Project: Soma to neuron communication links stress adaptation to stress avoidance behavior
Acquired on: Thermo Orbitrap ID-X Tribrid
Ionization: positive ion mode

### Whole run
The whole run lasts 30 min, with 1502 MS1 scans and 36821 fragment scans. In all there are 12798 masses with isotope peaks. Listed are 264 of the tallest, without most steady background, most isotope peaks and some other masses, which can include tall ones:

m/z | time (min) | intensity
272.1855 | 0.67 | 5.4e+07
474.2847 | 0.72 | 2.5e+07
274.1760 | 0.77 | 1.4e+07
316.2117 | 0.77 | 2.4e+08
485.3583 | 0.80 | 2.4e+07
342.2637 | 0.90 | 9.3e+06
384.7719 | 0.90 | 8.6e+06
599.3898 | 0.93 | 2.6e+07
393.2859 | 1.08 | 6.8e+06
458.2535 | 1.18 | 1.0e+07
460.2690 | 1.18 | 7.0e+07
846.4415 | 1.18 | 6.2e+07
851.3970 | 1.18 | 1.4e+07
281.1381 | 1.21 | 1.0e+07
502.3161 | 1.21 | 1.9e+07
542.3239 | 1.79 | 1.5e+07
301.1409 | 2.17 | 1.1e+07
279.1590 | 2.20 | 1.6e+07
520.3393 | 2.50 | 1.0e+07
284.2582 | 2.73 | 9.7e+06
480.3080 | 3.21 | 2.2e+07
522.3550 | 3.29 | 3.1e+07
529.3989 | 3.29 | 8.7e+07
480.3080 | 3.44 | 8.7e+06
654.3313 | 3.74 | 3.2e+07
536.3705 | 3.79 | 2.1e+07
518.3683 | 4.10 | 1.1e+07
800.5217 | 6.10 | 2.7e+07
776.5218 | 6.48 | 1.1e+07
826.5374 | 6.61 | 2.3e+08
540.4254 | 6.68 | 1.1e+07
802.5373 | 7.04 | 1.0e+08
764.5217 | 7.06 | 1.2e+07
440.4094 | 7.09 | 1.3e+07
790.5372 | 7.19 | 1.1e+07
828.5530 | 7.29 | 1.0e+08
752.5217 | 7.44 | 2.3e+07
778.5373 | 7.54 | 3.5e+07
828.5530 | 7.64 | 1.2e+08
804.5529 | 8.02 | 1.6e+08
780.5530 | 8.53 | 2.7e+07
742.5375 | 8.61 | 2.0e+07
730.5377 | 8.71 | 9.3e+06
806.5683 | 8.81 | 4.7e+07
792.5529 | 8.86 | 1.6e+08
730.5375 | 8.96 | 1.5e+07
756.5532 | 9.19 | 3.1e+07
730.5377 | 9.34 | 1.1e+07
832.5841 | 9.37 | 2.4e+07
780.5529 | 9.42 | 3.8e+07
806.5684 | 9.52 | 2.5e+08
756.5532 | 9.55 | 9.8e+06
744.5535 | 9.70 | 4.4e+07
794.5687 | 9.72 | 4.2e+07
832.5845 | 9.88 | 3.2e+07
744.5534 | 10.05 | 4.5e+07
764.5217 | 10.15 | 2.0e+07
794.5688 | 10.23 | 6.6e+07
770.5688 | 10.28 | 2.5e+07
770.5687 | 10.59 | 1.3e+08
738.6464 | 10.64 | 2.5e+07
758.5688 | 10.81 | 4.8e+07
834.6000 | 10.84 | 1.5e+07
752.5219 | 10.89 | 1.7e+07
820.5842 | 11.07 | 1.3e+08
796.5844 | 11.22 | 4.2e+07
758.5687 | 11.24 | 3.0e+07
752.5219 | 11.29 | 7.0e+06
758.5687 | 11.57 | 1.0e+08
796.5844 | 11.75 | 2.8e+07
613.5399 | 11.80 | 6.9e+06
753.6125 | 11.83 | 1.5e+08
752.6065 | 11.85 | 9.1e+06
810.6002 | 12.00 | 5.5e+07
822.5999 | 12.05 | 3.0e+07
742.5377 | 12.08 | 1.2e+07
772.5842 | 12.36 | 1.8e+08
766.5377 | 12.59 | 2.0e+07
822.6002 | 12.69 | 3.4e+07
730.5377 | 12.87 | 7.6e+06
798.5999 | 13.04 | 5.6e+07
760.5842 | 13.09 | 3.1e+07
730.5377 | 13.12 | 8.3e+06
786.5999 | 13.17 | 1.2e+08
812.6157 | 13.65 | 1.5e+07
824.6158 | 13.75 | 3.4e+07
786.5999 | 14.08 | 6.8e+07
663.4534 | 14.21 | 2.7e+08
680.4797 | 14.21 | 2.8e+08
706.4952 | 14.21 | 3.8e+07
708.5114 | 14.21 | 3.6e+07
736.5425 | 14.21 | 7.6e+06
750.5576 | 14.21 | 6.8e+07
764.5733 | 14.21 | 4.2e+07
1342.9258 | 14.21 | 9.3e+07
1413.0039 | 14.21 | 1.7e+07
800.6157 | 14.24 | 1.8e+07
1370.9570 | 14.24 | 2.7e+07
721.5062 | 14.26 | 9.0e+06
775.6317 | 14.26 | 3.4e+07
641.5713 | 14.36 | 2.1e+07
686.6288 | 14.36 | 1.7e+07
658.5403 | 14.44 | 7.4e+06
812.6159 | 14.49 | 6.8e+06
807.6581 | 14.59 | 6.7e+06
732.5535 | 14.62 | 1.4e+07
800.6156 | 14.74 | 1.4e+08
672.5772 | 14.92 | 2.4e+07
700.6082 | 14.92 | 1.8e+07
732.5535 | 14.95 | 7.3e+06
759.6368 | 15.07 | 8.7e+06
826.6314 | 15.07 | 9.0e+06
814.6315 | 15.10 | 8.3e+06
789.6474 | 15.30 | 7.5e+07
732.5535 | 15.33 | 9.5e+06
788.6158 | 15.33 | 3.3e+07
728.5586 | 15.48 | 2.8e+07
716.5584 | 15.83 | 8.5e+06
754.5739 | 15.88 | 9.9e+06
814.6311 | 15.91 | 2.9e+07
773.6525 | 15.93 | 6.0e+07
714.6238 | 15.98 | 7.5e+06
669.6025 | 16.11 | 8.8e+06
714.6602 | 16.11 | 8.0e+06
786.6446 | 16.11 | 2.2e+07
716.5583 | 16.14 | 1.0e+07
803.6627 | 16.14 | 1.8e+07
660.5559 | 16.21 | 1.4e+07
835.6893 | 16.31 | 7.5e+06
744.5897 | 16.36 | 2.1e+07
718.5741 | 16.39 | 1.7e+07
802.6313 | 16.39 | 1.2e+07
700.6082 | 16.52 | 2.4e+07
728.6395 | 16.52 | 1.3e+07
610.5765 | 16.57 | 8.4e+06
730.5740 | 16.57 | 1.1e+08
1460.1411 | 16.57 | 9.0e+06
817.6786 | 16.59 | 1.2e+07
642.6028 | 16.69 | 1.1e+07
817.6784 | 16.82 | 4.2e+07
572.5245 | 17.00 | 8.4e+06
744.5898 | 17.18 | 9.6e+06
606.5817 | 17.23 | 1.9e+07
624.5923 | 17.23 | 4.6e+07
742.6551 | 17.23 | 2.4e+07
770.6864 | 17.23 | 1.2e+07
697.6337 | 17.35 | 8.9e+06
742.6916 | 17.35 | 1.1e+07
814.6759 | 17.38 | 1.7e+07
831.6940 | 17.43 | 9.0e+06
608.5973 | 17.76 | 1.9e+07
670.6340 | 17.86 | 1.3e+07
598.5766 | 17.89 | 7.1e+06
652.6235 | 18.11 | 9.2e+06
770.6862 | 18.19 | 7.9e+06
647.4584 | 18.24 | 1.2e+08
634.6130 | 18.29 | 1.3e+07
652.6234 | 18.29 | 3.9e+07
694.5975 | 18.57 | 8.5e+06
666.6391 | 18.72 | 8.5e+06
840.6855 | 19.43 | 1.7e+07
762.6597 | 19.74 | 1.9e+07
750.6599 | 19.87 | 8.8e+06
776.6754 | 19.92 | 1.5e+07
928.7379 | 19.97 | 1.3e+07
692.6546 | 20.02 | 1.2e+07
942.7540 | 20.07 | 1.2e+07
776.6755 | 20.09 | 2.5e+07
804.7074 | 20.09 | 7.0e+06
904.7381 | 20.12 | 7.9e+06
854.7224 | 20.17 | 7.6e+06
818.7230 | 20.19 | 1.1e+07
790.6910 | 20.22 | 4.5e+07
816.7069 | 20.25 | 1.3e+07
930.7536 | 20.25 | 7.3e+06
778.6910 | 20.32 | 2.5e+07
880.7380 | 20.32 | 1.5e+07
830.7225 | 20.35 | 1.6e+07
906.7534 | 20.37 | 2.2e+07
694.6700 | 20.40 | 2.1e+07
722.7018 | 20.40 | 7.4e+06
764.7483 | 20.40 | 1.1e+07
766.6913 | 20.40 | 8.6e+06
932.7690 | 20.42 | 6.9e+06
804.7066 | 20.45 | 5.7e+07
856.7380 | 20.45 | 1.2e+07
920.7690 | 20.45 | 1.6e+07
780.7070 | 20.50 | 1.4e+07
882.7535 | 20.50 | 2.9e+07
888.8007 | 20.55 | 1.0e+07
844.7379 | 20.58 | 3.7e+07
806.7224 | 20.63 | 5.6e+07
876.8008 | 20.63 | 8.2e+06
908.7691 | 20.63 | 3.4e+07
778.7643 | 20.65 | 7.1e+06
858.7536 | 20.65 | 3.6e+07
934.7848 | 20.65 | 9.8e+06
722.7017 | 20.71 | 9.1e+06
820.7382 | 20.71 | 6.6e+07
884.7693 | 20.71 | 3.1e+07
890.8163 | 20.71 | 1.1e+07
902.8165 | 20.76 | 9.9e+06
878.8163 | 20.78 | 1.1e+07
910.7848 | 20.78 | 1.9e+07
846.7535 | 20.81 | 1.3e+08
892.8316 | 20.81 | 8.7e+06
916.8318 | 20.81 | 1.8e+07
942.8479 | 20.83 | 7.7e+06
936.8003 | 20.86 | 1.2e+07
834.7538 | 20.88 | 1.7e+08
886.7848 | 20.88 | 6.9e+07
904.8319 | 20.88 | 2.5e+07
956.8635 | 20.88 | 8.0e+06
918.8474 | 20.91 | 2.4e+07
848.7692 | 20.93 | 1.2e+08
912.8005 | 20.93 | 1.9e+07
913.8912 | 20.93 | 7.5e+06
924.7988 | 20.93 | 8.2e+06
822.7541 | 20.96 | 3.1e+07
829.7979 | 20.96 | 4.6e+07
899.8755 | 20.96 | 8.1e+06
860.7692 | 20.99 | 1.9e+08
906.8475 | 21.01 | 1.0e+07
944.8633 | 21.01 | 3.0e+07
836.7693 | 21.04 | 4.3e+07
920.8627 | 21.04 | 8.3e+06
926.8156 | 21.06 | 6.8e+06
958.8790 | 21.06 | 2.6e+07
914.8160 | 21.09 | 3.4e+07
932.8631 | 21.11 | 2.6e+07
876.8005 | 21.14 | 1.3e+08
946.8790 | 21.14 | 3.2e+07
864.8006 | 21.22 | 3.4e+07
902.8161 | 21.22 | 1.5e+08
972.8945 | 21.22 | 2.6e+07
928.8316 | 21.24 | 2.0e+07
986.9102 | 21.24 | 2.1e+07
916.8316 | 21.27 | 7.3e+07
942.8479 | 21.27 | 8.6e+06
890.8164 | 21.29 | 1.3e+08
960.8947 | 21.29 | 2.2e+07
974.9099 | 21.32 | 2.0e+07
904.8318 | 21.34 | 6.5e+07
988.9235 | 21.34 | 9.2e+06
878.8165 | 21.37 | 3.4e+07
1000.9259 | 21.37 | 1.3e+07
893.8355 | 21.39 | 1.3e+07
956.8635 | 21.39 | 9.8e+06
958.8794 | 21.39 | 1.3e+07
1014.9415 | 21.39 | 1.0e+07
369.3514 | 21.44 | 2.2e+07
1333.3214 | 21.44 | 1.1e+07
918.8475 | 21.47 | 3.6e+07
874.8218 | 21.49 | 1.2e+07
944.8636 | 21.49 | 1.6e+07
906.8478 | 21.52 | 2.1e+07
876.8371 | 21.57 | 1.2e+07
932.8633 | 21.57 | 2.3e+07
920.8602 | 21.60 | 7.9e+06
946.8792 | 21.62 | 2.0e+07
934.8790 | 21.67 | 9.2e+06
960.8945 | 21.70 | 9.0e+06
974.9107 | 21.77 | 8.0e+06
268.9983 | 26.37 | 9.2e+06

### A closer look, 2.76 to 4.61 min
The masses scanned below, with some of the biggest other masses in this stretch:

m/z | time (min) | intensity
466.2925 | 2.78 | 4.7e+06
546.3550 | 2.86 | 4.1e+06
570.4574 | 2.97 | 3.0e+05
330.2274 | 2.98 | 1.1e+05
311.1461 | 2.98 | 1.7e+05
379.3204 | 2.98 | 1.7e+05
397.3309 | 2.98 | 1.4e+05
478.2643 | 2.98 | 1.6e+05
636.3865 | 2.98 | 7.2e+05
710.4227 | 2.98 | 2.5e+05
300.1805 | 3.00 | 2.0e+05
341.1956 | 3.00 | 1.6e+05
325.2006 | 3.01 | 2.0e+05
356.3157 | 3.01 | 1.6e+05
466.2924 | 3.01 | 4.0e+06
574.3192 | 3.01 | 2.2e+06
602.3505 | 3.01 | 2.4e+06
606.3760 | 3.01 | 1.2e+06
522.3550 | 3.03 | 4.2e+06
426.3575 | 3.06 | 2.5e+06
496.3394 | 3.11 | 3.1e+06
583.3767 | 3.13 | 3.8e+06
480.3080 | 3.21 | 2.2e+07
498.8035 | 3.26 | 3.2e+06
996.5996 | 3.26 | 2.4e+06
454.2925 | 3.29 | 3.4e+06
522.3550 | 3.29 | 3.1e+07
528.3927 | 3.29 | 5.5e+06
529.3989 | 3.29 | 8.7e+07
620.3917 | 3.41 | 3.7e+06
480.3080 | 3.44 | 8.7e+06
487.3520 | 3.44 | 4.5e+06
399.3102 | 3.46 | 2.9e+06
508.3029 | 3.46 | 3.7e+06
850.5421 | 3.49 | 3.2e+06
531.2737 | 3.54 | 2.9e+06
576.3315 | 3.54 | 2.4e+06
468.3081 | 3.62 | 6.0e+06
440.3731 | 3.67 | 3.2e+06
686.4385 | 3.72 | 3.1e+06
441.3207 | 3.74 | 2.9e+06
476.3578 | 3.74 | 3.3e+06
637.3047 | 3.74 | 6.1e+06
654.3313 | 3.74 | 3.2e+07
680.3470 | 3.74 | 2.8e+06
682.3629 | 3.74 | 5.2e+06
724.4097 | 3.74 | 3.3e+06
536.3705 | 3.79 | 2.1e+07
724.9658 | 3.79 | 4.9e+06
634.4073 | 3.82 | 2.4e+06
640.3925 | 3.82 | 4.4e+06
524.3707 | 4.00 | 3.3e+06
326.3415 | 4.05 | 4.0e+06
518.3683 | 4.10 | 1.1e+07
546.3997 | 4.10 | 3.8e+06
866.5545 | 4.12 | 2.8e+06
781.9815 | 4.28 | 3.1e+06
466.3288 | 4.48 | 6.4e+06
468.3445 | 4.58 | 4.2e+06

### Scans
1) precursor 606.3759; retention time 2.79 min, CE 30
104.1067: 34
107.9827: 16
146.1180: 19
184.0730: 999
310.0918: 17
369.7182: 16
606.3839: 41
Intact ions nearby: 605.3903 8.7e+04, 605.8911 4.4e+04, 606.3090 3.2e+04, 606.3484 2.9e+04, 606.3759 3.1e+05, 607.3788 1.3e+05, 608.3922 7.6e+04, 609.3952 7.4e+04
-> A weak lead: PC 22:2;O, C30H56NO9P, [M+H]+.
Peaks: 184.0730 C5H15NO4P+

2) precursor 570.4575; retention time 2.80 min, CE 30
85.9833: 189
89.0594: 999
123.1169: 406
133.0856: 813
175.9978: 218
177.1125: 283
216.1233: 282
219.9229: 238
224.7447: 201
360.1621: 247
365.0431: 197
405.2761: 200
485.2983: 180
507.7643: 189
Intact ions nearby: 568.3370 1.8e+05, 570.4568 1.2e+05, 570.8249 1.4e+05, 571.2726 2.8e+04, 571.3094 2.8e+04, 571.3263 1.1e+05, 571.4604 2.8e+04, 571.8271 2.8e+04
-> The ion is C29H64NO9+. Class: Organooxygen compounds. A better scan would help confirm this. The spectrum may be mixed.
Peaks: 89.0594 C4H9O2+; 123.1169 C9H15+; 133.0856 C6H13O3+; 177.1125 C8H17O4+; 216.1233 C10H18NO4+

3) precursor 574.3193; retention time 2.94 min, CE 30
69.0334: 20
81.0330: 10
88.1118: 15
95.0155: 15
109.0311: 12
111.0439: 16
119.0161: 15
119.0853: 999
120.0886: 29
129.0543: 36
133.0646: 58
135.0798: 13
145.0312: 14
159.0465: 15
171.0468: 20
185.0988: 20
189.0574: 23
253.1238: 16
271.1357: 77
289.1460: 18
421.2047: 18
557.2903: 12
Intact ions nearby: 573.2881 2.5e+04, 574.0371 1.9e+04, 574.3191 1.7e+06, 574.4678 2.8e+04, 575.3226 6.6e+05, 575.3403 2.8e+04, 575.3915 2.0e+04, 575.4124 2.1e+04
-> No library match. Ranked ion formulas (unconfirmed): C32H48NO6S+, score 0.61. Under C32H48NO6S+: assigned ions: 271.1357 C14H23O3S+, 133.0646 C9H9O+, 119.0853 C9H11+.

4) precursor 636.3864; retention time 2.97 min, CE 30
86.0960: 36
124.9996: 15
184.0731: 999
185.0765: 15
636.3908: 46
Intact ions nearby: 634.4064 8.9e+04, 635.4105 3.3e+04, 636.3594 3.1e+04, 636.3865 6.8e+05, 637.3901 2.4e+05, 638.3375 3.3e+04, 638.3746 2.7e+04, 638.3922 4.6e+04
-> Best ion formula, uncertain: C31H59NO10P+.
Peaks: 184.0731 C5H15NO4P+; 636.3908 C31H59NO10P+ precursor

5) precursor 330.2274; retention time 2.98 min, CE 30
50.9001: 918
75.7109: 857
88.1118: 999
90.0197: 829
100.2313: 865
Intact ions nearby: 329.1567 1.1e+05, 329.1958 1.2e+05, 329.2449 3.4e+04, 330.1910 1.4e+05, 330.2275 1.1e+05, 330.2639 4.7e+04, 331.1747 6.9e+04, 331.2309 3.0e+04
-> Best ion formula, uncertain: C17H32NO5+. Much of the strong signal is not assigned to this ion. The spectrum may be mixed.

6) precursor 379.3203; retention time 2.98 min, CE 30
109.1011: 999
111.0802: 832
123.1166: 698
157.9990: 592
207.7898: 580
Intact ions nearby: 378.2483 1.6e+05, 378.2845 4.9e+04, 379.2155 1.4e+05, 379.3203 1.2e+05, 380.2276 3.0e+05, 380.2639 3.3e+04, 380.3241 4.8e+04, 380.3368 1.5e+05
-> Best ion formula, uncertain: C24H43O3+. The spectrum may be mixed.
Peaks: 109.1011 C8H13+; 111.0802 C7H11O+; 123.1166 C9H15+
Ranked candidates for C24H42O3 [M+H]+: Tornabeatin B, CCCCCCCCC=CCCCCCCCC=C1CC(C)(CO)OC1=O, p=0.26; 2-[(Z,2S)-2-hydroxynonadec-10-enyl]-2,3-dihydropyran-6-one, CCCCCCCCC=CCCCCCCCC(O)CC1CC=CC(=O)O1, p=0.03; something else, p=0.71

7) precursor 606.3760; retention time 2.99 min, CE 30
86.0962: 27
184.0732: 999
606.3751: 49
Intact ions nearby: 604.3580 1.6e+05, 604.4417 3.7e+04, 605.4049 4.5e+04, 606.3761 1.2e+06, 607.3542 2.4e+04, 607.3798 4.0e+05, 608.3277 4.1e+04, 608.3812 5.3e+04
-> A weak lead: PC 22:2;O, C30H56NO9P, [M+H]+.
Peaks: 184.0732 C5H15NO4P+; 606.3751 C30H57NO9P+ precursor

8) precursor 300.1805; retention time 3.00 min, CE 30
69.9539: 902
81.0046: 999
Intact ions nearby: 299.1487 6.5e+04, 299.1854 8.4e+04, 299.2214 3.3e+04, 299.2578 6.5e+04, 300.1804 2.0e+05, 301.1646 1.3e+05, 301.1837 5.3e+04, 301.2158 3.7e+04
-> Best ion formula, uncertain: C15H26NO5+. A better scan would help confirm this.

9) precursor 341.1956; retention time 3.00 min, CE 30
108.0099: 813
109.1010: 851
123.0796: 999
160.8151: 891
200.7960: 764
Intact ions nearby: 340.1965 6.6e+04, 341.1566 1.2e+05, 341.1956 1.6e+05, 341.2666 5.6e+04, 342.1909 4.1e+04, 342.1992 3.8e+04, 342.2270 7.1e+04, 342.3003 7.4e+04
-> Best ion formula, uncertain: C18H29O6+. A better scan would help confirm this. The spectrum may be mixed.

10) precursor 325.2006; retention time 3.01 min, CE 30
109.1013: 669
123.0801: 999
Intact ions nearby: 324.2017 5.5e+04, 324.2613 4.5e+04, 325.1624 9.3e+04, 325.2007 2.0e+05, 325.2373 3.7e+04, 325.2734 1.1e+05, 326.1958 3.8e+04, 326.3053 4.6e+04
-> The ion is C18H29O5+. A better scan would help confirm this. The spectrum may be mixed.
Peaks: 109.1013 C8H13+; 123.0801 C8H11O+
Ranked candidates for C18H28O5 [M+H]+: C=C(C)OC1OC2OC3(C)CCC4C(C)CCC(C1C)C24OO3, p=0.04; CC(=O)CC1OC2OC3(C)CCC4C(C)CCC(C1C)C24OO3, p=0.03; C=CCCCC1COCC1OC(=O)CC(C(=O)O)C1CCCC1, p=0.03; something else, p=0.90

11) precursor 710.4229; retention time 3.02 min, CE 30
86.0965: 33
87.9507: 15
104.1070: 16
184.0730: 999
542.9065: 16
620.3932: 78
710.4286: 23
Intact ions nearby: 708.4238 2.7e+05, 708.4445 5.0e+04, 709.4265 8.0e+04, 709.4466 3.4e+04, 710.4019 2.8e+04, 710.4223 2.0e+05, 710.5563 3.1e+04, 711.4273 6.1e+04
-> Tentatively CCCCCOC(=O)CCCCCCC(=O)OCC(COP(=O)([O-])OCC[N+](C)(C)C)OC(=O)CCCCCCC(=O)OCCCCC or a related isomer (C34H64NO12P, [M+H]+). Class: Glycerophospholipids.
Peaks: 184.0730 C5H15NO4P+; 710.4286 C34H65NO12P+ precursor
Ranked candidates for C34H64NO12P [M+H]+: CCCCCOC(=O)CCCCCCC(=O)OCC(COP(=O)([O-])OCC[N+](C)(C)C)OC(=O)CCCCCCC(=O)OCCCCC, p=0.26; CCCCCCCCOC(=O)CCCCCCCC(=O)OCC(COP(=O)([O-])OCC[N+](C)(C)C)OC(=O)CCCCCCCC(=O)O (in silico), p=0.03; something else, p=0.71

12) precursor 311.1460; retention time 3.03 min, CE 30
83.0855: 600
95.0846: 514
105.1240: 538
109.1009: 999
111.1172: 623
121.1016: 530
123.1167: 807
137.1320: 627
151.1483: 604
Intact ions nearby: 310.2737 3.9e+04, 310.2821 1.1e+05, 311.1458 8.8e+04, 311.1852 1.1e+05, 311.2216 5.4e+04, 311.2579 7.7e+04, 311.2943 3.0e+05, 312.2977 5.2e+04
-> Best ion formula, uncertain: C14H24NaO6+. This ion alone may not settle the call. The spectrum may be mixed.
Peaks: 83.0855 C6H11+; 95.0846 C7H11+; 109.1009 C8H13+; 111.1172 C8H15+; 121.1016 C9H13+ (loss of C5H11NaO6); 123.1167 C9H15+ (loss of C5H9NaO6); 137.1320 C10H17+ (loss of C4H7NaO6); 151.1483 C11H19+ (loss of C3H5NaO6)

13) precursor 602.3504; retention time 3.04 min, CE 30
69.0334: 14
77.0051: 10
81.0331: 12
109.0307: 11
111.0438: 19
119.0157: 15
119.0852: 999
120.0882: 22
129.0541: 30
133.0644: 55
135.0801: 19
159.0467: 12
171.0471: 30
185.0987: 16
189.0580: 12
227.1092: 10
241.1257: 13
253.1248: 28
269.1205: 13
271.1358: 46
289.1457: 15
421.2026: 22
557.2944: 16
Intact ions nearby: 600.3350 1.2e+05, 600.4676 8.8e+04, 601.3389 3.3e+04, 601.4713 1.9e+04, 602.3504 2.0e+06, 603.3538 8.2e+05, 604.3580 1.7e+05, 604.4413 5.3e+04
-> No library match. Ranked ion formulas (unconfirmed): C34H52NO6S+, score 0.75. Under C34H52NO6S+: fragment formulas: 271.1358 C14H23O3S+, 133.0644 C9H9O+, 119.0852 C9H11+.

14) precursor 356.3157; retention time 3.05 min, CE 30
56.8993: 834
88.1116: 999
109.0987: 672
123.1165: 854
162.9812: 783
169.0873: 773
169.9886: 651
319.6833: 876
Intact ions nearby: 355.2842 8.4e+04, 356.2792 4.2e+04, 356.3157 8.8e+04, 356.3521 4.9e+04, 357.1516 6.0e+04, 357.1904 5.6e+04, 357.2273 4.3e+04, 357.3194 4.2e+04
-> Best ion formula, uncertain: C21H42NO3+. Much of the strong signal is not assigned to this ion. The spectrum may be mixed.

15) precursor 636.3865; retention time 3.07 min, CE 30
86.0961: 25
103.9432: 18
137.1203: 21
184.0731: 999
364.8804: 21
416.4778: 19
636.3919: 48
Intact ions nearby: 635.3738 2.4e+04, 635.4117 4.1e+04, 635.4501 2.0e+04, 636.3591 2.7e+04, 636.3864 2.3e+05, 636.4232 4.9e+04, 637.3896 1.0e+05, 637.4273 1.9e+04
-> Best ion formula, uncertain: C31H59NO10P+.
Peaks: 184.0731 C5H15NO4P+; 636.3919 C31H59NO10P+ precursor

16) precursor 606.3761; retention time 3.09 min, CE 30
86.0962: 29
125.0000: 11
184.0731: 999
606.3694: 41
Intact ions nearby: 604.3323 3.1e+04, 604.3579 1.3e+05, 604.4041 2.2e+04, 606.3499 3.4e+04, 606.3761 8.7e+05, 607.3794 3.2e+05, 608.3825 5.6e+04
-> A weak lead: PC 22:2;O, C30H56NO9P, [M+H]+.
Peaks: 184.0731 C5H15NO4P+; 606.3694 C30H57NO9P+ precursor

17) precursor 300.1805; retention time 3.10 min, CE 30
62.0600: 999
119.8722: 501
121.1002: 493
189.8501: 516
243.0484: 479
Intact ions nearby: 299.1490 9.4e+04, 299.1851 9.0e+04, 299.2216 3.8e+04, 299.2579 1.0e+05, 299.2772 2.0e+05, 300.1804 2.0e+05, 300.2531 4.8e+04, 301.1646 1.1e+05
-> Best ion formula, uncertain: C15H26NO5+. Much of the strong signal is not assigned to this ion.

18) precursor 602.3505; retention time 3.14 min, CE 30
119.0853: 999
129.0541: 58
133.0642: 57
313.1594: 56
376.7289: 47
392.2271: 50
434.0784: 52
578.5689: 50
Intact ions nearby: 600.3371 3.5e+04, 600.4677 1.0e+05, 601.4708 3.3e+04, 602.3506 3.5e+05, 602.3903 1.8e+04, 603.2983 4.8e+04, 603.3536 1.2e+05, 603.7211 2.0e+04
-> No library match. Formula: undetermined. Low-mass fragments fit 133.0642 C9H9O+, 129.0541 C6H9O3+, 119.0853 C9H11+.

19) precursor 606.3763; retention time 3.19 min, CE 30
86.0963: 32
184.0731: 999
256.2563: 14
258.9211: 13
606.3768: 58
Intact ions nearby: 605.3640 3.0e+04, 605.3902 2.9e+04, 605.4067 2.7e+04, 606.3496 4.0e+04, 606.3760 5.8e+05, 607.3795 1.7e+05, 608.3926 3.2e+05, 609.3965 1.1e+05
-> Probably PS 24:0, C30H58NO10P, as [M+H-H2O]+.
Peaks: 184.0731 C5H15NO4P+; 606.3768 C30H57NO9P+ precursor

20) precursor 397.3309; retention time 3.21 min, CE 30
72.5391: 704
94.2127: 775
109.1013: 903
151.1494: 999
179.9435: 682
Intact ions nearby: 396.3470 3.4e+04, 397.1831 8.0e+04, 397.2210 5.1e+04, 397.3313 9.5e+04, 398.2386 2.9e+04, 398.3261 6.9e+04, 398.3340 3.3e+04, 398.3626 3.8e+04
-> Best ion formula, uncertain: C24H45O4+. Much of the strong signal is not assigned to this ion. The spectrum may be mixed.

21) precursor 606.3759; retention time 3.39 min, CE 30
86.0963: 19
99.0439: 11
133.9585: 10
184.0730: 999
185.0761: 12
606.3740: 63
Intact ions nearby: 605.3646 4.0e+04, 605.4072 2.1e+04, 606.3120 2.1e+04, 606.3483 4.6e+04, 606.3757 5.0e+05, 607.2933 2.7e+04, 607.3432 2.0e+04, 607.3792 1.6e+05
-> A weak lead: PC 22:2;O, C30H56NO9P, [M+H]+.
Peaks: 184.0730 C5H15NO4P+; 606.3740 C30H57NO9P+ precursor

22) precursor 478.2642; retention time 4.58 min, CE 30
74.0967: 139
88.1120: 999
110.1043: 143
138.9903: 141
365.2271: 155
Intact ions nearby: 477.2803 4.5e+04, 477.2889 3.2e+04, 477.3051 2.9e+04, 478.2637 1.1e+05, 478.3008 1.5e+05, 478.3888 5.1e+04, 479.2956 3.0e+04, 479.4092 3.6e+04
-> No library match. Formula: undetermined. Low-mass fragments fit 88.1120 C5H14N+, 74.0967 C4H12N+. The spectrum may be mixed.

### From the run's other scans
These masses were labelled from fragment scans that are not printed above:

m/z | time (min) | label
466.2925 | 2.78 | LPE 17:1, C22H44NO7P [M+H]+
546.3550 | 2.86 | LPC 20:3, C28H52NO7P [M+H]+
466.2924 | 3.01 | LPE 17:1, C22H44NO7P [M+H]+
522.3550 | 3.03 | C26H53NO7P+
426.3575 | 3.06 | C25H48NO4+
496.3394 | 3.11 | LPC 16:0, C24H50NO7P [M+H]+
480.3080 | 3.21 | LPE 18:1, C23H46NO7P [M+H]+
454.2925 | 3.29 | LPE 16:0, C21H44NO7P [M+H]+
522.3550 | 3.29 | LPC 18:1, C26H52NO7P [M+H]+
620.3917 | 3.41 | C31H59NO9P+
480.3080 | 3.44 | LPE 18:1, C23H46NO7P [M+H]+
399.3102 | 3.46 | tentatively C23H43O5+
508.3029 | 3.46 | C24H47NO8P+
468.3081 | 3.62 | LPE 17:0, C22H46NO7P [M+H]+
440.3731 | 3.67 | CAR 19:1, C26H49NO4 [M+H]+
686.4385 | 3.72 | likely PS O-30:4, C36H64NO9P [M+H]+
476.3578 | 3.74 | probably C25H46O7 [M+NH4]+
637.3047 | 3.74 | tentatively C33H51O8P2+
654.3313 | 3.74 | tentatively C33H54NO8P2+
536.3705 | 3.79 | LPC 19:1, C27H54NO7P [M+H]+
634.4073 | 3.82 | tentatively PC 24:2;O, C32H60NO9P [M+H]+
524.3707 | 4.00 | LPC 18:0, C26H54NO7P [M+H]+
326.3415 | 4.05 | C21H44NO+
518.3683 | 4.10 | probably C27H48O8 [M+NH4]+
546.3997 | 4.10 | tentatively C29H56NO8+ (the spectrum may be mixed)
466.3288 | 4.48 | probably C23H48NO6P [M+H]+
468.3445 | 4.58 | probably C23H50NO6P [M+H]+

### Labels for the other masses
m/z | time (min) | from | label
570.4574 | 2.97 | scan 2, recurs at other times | probably C29H64NO9+ (the spectrum may be mixed) (perhaps background, or a peak's tail)
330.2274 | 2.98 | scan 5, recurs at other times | tentatively C17H32NO5+ (the spectrum may be mixed) (perhaps background, or a peak's tail)
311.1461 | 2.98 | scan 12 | tentatively C14H24NaO6+ (the spectrum may be mixed)
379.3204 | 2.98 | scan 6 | tentatively C24H43O3+ (the spectrum may be mixed)
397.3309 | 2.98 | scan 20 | tentatively C24H45O4+ (the spectrum may be mixed)
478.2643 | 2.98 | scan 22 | not assigned
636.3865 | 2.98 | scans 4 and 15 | tentatively C31H59NO10P+
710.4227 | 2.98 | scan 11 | tentatively CCCCCOC(=O)CCCCCCC(=O)OCC(COP(=O)([O-])OCC[N+](C)(C)C)OC(=O)CCCCCCC(=O)OCCCCC or an isomer, C34H64NO12P [M+H]+
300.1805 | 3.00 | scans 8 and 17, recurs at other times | tentatively C15H26NO5+ (perhaps background, or a peak's tail)
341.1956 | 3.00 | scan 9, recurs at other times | tentatively C18H29O6+ (the spectrum may be mixed) (perhaps background, or a peak's tail)
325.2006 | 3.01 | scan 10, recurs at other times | probably C18H29O5+ (the spectrum may be mixed) (perhaps background, or a peak's tail)
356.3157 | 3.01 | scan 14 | tentatively C21H42NO3+ (the spectrum may be mixed)
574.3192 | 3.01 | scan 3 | not assigned
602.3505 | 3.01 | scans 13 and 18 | not assigned
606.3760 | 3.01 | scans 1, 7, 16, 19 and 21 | likely PS 24:0, C30H58NO10P [M+H-H2O]+
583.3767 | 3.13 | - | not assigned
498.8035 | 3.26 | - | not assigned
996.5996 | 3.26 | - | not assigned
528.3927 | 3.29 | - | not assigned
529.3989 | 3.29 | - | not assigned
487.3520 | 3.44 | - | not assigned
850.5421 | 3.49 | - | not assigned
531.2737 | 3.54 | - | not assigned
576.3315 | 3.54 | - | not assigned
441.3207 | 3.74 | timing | probably [M+H-H2O]+ of the molecule that gives 476.3578 (C25H46O7)
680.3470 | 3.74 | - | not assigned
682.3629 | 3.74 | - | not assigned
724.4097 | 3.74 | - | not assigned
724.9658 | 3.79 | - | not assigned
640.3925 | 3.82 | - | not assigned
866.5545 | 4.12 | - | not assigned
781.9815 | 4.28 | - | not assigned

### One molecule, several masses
- At 3.74 min, 2 masses probably come from one molecule, C25H46O7: 476.3578 [M+NH4]+ and 441.3207 [M+H-H2O]+.